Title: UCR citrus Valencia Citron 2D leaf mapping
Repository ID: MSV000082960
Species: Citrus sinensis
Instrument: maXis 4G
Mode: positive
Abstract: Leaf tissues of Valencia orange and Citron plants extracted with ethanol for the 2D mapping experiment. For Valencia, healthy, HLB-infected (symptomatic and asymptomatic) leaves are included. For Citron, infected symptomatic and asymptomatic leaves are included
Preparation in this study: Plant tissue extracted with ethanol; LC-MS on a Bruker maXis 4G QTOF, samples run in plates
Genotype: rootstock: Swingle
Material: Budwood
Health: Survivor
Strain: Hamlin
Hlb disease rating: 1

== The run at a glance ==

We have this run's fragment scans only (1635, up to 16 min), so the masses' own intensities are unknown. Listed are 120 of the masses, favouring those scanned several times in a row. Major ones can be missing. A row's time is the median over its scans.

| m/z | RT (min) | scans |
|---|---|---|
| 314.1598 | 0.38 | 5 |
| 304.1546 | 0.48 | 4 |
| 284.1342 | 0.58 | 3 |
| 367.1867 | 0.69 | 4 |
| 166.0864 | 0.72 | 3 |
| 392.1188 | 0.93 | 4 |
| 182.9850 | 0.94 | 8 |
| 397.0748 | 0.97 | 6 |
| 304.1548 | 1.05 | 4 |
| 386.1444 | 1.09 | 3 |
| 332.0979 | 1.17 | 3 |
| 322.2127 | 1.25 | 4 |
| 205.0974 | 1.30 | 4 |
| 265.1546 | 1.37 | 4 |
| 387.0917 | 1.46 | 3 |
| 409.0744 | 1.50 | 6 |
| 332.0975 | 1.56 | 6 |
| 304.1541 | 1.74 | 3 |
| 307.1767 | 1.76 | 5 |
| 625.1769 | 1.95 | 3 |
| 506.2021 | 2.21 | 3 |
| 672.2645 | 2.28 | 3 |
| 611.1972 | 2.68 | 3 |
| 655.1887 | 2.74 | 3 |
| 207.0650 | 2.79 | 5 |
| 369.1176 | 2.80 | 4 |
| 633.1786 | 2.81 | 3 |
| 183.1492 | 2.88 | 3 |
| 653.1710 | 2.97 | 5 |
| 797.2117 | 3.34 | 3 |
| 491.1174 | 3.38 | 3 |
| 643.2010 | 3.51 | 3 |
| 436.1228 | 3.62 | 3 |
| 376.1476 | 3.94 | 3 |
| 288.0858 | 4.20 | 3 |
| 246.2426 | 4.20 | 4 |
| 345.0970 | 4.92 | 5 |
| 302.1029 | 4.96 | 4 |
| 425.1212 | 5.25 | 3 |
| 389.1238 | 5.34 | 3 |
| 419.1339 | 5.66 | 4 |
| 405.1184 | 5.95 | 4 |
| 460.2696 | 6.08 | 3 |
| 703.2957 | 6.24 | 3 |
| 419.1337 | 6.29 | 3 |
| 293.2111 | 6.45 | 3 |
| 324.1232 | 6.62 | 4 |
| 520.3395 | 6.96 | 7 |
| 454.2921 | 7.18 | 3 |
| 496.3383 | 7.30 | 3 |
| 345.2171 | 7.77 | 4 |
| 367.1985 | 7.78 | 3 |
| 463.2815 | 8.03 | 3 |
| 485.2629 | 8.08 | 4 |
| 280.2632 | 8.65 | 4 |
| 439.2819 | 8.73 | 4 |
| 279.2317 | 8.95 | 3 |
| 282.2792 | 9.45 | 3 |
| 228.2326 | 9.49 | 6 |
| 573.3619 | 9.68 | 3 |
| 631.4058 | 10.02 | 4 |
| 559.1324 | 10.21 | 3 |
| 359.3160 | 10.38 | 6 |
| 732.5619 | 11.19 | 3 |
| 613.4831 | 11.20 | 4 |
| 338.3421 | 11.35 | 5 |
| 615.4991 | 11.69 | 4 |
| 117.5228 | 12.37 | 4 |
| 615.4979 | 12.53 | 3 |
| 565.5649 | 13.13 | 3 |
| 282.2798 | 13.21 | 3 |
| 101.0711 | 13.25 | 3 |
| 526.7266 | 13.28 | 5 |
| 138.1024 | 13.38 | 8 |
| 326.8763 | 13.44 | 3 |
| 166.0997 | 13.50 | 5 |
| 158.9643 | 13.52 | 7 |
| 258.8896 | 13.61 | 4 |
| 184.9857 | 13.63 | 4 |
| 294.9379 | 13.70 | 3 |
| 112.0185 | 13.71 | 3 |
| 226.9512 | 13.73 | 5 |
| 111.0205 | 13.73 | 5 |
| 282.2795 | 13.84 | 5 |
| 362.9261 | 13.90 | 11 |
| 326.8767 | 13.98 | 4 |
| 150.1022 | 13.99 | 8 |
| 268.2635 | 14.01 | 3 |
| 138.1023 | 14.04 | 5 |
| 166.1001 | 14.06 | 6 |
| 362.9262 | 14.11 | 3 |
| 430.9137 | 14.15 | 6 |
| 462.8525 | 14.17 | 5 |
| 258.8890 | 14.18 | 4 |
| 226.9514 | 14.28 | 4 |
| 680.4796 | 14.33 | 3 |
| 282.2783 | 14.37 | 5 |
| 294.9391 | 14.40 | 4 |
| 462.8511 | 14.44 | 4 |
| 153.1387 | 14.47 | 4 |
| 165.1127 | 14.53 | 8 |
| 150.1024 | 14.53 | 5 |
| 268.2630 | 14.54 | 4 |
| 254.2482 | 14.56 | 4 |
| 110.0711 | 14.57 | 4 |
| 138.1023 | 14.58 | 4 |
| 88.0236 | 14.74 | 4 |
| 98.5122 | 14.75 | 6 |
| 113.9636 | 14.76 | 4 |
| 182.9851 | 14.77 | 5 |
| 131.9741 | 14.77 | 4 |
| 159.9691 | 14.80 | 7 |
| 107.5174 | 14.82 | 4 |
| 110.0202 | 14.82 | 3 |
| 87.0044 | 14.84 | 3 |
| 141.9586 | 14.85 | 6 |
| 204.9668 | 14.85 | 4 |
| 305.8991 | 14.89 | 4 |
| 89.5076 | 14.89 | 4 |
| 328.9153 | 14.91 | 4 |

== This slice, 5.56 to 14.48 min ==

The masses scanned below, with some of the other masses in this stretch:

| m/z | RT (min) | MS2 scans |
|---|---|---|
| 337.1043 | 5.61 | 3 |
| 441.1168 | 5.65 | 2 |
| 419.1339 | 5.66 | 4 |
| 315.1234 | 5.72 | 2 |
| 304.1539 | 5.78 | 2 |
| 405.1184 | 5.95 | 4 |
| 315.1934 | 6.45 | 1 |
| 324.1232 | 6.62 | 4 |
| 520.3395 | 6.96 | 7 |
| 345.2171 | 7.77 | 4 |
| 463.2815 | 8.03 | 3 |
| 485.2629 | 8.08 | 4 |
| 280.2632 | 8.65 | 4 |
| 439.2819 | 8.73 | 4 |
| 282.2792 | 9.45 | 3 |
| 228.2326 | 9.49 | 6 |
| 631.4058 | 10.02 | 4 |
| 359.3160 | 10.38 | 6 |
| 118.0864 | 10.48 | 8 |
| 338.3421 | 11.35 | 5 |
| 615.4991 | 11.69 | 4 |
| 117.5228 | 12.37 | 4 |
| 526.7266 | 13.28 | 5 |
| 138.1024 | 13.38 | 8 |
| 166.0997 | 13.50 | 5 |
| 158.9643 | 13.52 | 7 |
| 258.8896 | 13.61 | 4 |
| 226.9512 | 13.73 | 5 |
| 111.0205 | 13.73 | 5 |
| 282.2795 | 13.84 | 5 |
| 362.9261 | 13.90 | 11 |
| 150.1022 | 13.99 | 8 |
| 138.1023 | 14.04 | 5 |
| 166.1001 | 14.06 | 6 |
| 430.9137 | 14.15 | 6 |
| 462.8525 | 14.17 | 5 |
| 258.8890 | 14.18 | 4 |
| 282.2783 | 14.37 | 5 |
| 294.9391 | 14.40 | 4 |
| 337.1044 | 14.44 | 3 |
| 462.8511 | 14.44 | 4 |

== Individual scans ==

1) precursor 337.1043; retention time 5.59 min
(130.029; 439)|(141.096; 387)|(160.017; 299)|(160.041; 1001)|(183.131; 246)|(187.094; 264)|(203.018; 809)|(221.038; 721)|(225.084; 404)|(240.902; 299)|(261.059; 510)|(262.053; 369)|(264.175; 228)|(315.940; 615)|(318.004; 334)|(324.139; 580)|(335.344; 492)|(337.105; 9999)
Ion formula C18H18NaO5+; adduct and structure open. Another ion of the same compound would help confirm this.

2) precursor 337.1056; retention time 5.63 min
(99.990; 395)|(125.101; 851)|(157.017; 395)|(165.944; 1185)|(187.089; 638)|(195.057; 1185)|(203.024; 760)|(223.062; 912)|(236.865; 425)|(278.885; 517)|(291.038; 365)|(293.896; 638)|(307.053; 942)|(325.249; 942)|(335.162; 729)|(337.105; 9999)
Ion formula C18H18NaO5+; adduct and structure open. Another ion of the same compound would help confirm this.

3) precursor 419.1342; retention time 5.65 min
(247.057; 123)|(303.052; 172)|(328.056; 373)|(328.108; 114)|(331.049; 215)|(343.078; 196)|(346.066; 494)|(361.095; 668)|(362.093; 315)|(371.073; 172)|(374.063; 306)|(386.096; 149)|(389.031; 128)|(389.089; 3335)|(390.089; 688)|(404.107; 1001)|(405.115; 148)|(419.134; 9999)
Tentatively 7-Hydroxy-3,3',4',5,6,8-hexamethoxyflavone, COc1ccc(-c2oc3c(OC)c(O)c(OC)c(OC)c3c(=O)c2OC)cc1OC or a related isomer (C21H22O9, [M+H]+). Confidence 0.53. Class: Flavonoids.
Peaks: 303.052: C15H11O7+ (C6H12O2 lost); 343.078: C18H15O7+ (C3H8O2 lost); 371.073: C19H15O8+; 389.089: C19H17O9+ (C2H6 lost); 405.115: C20H21O9+ (CH2 lost); 419.134: precursor

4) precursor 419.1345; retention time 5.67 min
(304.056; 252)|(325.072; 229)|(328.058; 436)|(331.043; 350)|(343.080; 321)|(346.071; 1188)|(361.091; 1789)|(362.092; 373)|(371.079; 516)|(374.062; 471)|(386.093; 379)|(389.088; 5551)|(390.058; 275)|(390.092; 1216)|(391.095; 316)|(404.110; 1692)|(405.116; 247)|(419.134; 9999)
Tentatively 7-Hydroxy-3,3',4',5,6,8-hexamethoxyflavone, COc1ccc(-c2oc3c(OC)c(O)c(OC)c(OC)c3c(=O)c2OC)cc1OC or a related isomer (C21H22O9, [M+H]+). Confidence 0.53. Class: Flavonoids.
Peaks: 325.072: C18H13O6+; 331.043: C16H11O8+ (C5H12O lost); 343.080: C18H15O7+ (C3H8O2 lost); 361.091: C18H17O8+ (C3H6O lost); 389.088: C19H17O9+ (C2H6 lost); 419.134: precursor

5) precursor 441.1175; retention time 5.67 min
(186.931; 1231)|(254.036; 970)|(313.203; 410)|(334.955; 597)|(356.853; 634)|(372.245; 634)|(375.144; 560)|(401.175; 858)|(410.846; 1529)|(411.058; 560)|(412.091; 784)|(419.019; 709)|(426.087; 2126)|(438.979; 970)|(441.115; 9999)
Comes out with scan 3, and together they fit one molecule, C21H22O9, as [M+H]+ there and [M+Na]+ here. The ion is then C21H22NaO9+.

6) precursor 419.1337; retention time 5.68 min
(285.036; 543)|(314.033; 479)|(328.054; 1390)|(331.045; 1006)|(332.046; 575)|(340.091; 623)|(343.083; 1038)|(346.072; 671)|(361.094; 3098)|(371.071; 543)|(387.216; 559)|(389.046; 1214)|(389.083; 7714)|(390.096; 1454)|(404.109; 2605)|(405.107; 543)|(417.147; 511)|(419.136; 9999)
Tentatively COc1ccc(-c2oc3c(OC)c(OC)c(OC)c(O)c3c(=O)c2OC)cc1OC or a related isomer (C21H22O9, [M+H]+). Confidence 0.58. Class: Flavonoids.
Peaks: 331.045: C16H11O8+ (C5H12O lost); 343.083: C18H15O7+ (C3H8O2 lost); 361.094: C18H17O8+ (C3H6O lost); 389.083: C19H17O9+ (C2H6 lost); 419.136: precursor

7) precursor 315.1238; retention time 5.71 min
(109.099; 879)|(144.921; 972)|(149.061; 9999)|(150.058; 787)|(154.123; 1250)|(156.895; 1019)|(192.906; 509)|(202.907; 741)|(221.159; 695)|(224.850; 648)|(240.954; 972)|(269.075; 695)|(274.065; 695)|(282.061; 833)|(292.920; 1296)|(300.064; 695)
[M+H]+ of C18H18O5, probably Diethylene glycol dibenzoate, O=C(OCCOCCOC(=O)c1ccccc1)c1ccccc1. This scan alone may not settle the call. Confidence 0.76.
Structure candidates for C18H18O5 [M+H]+, most likely first: Diethylene glycol dibenzoate, O=C(OCCOCCOC(=O)c1ccccc1)c1ccccc1: 76%; other: 24%
Peaks: 149.061: C9H9O2+ (C9H10O3 lost)

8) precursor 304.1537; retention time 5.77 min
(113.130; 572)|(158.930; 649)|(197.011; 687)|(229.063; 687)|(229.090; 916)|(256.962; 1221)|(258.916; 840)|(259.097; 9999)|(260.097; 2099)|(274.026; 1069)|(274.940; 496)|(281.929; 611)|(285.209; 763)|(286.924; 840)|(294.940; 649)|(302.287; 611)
Ion formula probably C17H22NO4+. This scan alone may not settle the call. Confidence 0.83.
Peaks: 259.097: C15H15O4+ (C2H7N lost)

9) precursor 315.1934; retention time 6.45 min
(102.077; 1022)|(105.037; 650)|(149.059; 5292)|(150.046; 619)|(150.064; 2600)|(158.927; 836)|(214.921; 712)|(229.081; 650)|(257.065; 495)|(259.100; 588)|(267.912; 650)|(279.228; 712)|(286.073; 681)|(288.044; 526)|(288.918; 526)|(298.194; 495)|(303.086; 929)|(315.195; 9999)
Ion formula C18H28NaO3+; adduct and structure open. Another ion of the same compound would help confirm this. Confidence 0.91.
Peaks: 149.059: C9H9O2+ (C9H19NaO lost); 229.081: C12H14NaO3+ (C6H14 lost); 315.195: precursor

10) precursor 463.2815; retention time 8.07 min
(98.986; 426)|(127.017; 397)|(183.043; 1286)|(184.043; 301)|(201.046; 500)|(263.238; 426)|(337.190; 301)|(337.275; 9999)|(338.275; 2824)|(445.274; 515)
C23H44O7P+; most likely C23H43O7P as [M+H]+. No structure assigned. Confidence 0.93. Class: Glycerophospholipids.
Structure candidates for C23H43O7P [M+H]+, most likely first: CCCCCC=CCC=CCCCCCCCC(=O)OCC(O)COP(=O)(O)OCC: 50%; CCCCCC=CCC=CCCCCCCCC(=O)OCC(O)COP(=O)(OC)OC (in silico): 4%; CCCCCC=CCC=CCCCCCCCC(=O)OC(CO)COP(=O)(O)OCC (in silico): 3%; other: 43%
Peaks: 263.238: C18H31O+; 337.275: C21H37O3+ (C2H7O4P lost); 445.274: C23H42O6P+ (H2O lost)

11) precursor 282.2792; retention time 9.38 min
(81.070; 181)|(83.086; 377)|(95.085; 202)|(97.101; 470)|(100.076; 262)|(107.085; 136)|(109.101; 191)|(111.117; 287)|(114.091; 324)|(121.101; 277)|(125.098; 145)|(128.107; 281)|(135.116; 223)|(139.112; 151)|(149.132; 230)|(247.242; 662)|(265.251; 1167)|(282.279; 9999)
C18H36NO+; most likely C18H35NO as [M+H]+. No structure assigned. Confidence 0.84. Class: Fatty Acyls.
Peaks: 81.070: C6H9+; 83.086: C6H11+ (C12H25NO lost); 95.085: C7H11+ (C11H25NO lost); 97.101: C7H13+ (C11H23NO lost); 100.076: C5H10NO+ (C13H26 lost); 107.085: C8H11+; 109.101: C8H13+ (C10H23NO lost); 111.117: C8H15+ (C10H21NO lost); 114.091: C6H12NO+ (C12H24 lost); 121.101: C9H13+; 128.107: C7H14NO+ (C11H22 lost); 135.116: C10H15+; 139.112: C9H15O+ (C9H21N lost); 149.132: C11H17+; 247.242: C18H31+ (H2O + NH3 lost); 265.251: C18H33O+ (NH3 lost); 282.279: precursor

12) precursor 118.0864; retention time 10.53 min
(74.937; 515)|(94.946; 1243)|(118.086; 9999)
Ion formula probably C5H12NO2+.

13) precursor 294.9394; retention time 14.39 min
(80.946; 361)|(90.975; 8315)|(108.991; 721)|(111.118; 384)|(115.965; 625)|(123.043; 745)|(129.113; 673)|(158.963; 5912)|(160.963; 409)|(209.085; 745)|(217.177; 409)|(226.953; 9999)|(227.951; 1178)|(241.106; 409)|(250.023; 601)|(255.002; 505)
Likely salt cluster ion. Confidence 0.97.

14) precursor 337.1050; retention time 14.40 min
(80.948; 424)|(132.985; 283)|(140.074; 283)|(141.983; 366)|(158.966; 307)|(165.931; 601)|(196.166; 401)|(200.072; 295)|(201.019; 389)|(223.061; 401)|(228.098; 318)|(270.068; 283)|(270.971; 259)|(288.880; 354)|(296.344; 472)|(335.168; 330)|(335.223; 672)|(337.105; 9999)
Ion formula probably C18H18NaO5+.

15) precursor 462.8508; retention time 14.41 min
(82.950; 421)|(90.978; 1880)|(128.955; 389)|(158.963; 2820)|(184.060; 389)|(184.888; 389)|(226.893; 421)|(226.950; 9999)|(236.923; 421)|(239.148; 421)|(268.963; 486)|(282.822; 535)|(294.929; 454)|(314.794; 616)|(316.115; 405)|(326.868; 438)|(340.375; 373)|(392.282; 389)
Likely inorganic or metal-containing ion. Confidence 0.80.

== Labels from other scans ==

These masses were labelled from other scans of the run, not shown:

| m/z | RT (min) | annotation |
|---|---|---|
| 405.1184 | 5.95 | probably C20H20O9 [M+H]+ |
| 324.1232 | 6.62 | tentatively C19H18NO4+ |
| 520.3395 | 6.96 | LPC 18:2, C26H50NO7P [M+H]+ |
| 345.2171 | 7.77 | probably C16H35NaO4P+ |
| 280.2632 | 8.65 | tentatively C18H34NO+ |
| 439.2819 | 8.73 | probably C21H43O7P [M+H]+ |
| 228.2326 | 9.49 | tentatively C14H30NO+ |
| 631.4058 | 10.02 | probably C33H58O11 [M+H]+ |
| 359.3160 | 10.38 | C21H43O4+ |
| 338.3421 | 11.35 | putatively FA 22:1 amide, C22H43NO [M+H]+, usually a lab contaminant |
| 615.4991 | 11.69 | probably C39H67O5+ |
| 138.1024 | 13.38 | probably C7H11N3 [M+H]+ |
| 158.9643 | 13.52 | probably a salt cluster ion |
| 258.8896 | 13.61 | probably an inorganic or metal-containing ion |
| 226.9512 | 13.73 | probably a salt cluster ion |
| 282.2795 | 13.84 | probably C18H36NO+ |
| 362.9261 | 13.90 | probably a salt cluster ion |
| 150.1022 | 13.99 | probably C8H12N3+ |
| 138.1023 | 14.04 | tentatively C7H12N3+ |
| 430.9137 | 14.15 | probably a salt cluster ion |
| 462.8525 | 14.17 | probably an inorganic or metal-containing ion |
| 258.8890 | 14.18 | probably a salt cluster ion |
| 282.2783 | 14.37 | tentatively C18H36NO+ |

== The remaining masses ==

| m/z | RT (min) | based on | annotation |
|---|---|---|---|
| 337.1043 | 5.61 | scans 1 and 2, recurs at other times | probably C18H18NaO5+ (perhaps background, or a peak's tail) |
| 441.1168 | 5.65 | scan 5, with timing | probably [M+Na]+ of the molecule that gives 419.1339 (tentatively 7-Hydroxy-3,3',4',5,6,8-hexamethoxyflavone or an isomer) |
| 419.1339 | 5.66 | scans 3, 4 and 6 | tentatively 7-Hydroxy-3,3',4',5,6,8-hexamethoxyflavone or an isomer, C21H22O9 [M+H]+ |
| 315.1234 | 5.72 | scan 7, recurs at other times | likely Diethylene glycol dibenzoate, C18H18O5 [M+H]+, usually a lab contaminant (perhaps background, or a peak's tail) |
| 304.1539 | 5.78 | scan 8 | tentatively C17H22NO4+ |
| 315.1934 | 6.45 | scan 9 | probably C18H28NaO3+ |
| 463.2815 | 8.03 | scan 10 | probably C23H43O7P [M+H]+ |
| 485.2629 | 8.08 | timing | probably [M+Na]+ of the molecule that gives 463.2815 (C23H43O7P) |
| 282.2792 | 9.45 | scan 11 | probably C18H35NO [M+H]+ |
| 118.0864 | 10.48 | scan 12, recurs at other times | tentatively C5H12NO2+ (perhaps background, or a peak's tail) |
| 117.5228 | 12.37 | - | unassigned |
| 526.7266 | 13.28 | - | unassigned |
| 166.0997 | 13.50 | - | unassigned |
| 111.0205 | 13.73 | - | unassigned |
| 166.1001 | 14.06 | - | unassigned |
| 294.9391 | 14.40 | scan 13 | probably a salt cluster ion |
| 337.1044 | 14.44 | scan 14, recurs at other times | tentatively C18H18NaO5+ (perhaps background, or a peak's tail) |
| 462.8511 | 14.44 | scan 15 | probably an inorganic or metal-containing ion |

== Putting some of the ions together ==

- At 5.66 min, 2 masses probably come from one molecule, tentatively 7-Hydroxy-3,3',4',5,6,8-hexamethoxyflavone or an isomer (C21H22O9): 419.1339 [M+H]+ and 441.1168 [M+Na]+.
- At 8.03 min, 2 masses probably come from one molecule, C23H43O7P: 463.2815 [M+H]+ and 485.2629 [M+Na]+.